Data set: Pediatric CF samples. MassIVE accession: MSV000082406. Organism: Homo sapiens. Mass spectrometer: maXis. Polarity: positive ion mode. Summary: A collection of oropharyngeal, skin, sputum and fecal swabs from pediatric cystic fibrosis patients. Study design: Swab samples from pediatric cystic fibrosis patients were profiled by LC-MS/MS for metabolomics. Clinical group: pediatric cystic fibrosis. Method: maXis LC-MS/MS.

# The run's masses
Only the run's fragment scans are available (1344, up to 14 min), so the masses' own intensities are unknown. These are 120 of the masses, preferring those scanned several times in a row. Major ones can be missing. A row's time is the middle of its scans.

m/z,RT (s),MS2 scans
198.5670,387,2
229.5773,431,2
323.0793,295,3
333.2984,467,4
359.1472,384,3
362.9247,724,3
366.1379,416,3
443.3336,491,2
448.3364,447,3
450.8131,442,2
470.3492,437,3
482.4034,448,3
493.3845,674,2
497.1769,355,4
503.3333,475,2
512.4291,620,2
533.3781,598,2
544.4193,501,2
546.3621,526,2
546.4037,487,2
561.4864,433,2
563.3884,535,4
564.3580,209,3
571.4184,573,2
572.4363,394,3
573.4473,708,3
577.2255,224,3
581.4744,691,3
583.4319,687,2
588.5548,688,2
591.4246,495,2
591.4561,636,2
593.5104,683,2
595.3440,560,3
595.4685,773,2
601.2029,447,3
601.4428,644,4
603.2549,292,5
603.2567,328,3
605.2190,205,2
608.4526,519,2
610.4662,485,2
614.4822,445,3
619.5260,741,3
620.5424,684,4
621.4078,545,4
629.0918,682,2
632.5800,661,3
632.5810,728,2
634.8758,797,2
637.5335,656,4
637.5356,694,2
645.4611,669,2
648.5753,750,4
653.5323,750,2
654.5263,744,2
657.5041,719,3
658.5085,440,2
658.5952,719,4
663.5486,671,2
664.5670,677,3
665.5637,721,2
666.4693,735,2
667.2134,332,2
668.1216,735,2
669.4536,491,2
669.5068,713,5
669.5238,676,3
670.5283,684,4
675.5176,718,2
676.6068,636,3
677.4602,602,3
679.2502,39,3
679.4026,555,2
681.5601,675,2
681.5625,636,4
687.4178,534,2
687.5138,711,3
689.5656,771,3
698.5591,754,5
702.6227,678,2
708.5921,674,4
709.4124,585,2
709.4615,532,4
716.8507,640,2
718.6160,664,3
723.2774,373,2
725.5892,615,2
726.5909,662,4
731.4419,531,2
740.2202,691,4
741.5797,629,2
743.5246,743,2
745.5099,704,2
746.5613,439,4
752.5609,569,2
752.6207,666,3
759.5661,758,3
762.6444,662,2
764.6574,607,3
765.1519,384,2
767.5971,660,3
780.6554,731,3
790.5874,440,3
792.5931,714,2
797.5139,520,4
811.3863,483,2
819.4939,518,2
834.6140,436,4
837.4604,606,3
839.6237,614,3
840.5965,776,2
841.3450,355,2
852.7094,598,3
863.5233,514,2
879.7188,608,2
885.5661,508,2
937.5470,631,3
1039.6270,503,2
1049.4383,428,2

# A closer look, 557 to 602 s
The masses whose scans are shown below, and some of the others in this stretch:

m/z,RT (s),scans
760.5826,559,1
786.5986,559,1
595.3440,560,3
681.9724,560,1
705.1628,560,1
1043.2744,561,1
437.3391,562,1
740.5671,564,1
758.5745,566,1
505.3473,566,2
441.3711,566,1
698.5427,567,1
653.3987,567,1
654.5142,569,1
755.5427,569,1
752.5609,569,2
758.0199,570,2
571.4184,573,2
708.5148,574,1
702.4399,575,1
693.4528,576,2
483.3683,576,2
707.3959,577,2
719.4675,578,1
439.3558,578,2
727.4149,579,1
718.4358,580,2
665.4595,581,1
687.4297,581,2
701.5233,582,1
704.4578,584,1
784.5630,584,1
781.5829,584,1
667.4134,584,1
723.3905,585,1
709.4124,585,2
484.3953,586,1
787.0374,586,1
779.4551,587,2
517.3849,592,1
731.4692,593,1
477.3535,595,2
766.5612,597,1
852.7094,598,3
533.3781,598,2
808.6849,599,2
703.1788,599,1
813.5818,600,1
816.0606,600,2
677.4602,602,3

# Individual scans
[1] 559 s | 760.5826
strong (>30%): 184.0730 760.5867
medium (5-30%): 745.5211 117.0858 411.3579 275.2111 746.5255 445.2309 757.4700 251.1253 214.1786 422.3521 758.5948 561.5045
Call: Lipid: PC 34:1 (C42H82NO8P, [M+H]+).
Fragment ions: 184.0730 = C5H15NO4P+ | 214.1786 = C12H24NO2+ | 760.5867 = C42H83NO8P+ precursor

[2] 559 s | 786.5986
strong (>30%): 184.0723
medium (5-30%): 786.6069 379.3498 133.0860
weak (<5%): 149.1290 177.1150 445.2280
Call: Lipid: PC 36:2 (C44H84NO8P, [M+H]+).
Fragment ions: 184.0723 = C5H15NO4P+ | 786.6069 = C44H85NO8P+ precursor

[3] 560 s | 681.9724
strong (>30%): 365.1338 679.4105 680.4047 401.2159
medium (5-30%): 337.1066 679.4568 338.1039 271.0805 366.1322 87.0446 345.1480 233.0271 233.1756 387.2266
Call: Small ions: 87.0446 C4H7O2+.

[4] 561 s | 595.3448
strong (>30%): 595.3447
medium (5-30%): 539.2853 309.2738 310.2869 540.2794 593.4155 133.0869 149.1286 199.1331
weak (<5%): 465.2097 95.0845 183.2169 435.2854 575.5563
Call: Small ions: 95.0845 C7H11+.

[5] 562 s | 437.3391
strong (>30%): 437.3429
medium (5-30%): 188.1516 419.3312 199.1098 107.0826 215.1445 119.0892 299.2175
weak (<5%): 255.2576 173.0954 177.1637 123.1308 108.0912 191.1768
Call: Ion formula probably C30H45O2+.

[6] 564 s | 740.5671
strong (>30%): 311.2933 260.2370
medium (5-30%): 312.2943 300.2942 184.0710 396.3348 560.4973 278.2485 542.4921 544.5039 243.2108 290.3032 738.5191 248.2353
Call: Ion formula probably C42H78NO9+. This scan alone may not settle the call.
Fragment ions: 243.2108 = C18H27+ | 248.2353 = C17H30N+ | 260.2370 = C18H30N+ | 278.2485 = C18H32NO+ | 311.2933 = C20H39O2+ | 542.4921 = C36H64NO2+

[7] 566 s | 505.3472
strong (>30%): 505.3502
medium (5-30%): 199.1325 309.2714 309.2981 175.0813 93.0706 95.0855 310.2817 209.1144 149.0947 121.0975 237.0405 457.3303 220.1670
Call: Ion formula probably C28H50NaO6+. This scan alone may not settle the call.
Fragment ions: 93.0706 = C7H9+ | 95.0855 = C7H11+ | 149.0947 = C10H13O+ | 199.1325 = C11H19O3+ | 209.1144 = C10H18NaO3+ | 505.3502 = C28H50NaO6+ precursor

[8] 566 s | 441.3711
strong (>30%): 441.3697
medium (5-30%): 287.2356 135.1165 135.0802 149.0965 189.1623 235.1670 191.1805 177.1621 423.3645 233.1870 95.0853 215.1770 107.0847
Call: Tentatively 11-oxo-alpha-amyrin, CC1CCC2(C)CCC3(C)C(=CC(=O)C4C5(C)CCC(O)C(C)(C)C5CCC43C)C2C1C or a related isomer (C30H48O2, [M+H]+).

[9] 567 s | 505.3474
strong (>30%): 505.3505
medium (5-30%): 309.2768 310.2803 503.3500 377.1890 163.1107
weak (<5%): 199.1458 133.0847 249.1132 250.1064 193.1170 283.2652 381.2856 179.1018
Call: Ion formula probably C28H50NaO6+. This scan alone may not settle the call.

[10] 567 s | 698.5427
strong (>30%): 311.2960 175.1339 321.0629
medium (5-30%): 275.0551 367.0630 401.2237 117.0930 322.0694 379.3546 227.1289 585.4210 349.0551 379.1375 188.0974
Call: Ion formula probably C36H76NO11+. This scan alone may not settle the call.

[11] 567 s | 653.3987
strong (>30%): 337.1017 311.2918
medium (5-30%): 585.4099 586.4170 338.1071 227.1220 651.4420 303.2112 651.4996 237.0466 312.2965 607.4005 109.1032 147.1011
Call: Small ions: 147.1011 C7H15O3+.

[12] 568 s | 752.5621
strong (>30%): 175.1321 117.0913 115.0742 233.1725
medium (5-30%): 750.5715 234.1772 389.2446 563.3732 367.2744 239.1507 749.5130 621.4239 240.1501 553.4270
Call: Small ions: 117.0913 C6H13O2+.

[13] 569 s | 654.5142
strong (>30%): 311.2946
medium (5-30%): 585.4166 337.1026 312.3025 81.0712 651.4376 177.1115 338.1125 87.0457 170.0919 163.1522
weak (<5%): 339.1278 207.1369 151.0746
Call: Likely formula C34H68O10 ([M+NH4]+, ion C34H72NO10+).
Structure candidates for C34H68O10 [M+NH4]+, most likely first: CCCCCCCCCCCCCCCCCC(=O)OCCOCCOCCOCCOCCOCCOCCOCCO, p=38% | CC(C)CCCCCCCCCCCCCCC(=O)OCCOCCOCCOCCOCCOCCOCCOCCO, p=4% | none of these, p=58%
Fragment ions: 151.0746 = C9H11O2+ | 207.1369 = C13H19O2+ | 311.2946 = C20H39O2+

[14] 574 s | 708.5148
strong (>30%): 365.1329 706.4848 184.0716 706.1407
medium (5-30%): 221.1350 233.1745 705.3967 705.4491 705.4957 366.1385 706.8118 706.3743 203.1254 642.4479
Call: Ion formula probably C37H75NO9P+.

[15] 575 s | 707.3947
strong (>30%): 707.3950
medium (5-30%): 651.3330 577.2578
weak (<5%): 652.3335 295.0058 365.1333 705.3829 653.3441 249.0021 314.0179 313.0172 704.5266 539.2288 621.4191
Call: Neutral losses: C4H8 to 651.3330.

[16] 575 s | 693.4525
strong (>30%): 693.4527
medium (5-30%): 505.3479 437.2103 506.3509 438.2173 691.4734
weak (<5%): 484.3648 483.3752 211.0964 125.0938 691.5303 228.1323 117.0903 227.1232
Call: Ion formula probably C37H66NaO10+. This ion alone may not settle the call.

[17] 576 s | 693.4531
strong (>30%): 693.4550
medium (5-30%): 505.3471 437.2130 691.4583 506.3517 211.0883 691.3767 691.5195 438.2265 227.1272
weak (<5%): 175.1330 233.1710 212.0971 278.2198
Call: Ion formula probably C37H66NaO10+. This ion alone may not settle the call.

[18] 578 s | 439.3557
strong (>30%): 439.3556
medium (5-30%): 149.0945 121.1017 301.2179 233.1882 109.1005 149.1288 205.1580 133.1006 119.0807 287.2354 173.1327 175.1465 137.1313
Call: The ion is C30H47O2+.

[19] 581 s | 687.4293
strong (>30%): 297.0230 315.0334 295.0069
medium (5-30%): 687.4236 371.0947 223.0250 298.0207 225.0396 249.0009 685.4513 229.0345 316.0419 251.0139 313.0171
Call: Unknown.

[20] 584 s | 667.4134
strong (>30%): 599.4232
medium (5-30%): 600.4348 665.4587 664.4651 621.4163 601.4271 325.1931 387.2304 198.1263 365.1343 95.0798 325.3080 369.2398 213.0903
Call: Ion formula probably C38H60NaO8+. This scan alone may not settle the call.

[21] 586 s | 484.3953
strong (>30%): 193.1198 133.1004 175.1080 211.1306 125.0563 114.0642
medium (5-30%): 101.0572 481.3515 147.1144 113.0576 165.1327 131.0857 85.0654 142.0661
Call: Ion formula probably C28H54NO5+. This scan alone may not settle the call.

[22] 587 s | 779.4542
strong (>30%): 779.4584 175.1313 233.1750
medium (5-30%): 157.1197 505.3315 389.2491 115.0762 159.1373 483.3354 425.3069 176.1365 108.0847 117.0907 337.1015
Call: Small ions: 117.0907 C6H13O2+.

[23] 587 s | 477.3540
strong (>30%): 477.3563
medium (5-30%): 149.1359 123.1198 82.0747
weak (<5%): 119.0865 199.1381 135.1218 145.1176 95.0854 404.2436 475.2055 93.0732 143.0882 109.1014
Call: Small ions: 109.1014 C8H13+, 95.0854 C7H11+.

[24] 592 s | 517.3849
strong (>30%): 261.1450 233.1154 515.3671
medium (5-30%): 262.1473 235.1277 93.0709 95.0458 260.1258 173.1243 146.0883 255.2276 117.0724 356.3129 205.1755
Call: Ion formula probably C30H54NaO5+. This scan alone may not settle the call.
Fragment ions: 95.0458 = C4H8NaO+ | 261.1450 = C14H22NaO3+

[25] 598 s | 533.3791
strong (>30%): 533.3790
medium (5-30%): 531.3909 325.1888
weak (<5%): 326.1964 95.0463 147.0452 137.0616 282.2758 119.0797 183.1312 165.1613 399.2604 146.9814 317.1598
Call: Ion formula probably C30H54NaO6+. This scan alone may not settle the call.

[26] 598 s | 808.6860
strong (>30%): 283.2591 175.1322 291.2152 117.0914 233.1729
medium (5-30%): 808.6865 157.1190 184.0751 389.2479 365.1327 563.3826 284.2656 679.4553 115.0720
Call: Ion formula probably C45H94NO10+. This scan alone may not settle the call.

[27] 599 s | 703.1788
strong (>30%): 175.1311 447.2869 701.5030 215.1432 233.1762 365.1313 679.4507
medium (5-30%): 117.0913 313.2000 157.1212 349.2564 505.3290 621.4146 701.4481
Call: Small ions: 117.0913 C6H13O2+.

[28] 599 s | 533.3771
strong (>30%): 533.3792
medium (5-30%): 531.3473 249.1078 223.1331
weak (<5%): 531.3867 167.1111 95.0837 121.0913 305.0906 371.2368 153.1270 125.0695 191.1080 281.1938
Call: Ion formula probably C30H54NaO6+. This scan alone may not settle the call.

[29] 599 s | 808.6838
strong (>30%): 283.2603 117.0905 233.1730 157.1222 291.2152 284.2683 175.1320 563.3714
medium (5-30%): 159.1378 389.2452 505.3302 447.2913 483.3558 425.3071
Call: Ion formula probably C45H94NO10+. This scan alone may not settle the call.

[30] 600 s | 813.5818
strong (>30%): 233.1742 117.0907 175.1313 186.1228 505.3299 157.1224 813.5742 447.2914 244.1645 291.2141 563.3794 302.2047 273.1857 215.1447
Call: Small ions: 157.1224 C9H17O2+, 117.0907 C6H13O2+.

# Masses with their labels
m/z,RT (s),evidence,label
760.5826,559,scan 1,"PC 34:1, C42H82NO8P [M+H]+"
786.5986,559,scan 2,"PC 36:2, C44H84NO8P [M+H]+"
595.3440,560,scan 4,unknown
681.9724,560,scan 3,unknown
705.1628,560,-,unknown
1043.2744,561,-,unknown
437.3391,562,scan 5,tentatively C30H45O2+
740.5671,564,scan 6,tentatively C42H78NO9+
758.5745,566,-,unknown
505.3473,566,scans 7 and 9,tentatively C28H50NaO6+
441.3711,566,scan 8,"tentatively 11-oxo-alpha-amyrin or an isomer, C30H48O2 [M+H]+"
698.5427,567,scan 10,tentatively C36H76NO11+
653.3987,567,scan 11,unknown
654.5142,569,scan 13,probably C34H68O10 [M+NH4]+
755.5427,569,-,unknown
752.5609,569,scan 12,unknown
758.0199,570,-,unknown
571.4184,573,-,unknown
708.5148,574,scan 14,tentatively C37H75NO9P+
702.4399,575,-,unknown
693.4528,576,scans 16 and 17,tentatively C37H66NaO10+
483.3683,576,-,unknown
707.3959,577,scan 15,unknown
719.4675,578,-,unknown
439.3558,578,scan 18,probably C30H47O2+
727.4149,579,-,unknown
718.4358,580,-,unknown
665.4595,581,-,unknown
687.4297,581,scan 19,unknown
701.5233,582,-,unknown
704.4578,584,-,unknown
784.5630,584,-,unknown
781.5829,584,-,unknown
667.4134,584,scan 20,tentatively C38H60NaO8+
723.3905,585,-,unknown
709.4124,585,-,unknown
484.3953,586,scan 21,tentatively C28H54NO5+
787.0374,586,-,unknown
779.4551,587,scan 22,unknown
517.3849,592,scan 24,tentatively C30H54NaO5+
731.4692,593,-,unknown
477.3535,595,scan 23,unknown
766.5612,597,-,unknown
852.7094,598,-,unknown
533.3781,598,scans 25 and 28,tentatively C30H54NaO6+
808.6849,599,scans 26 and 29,tentatively C45H94NO10+
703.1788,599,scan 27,unknown
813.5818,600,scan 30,unknown
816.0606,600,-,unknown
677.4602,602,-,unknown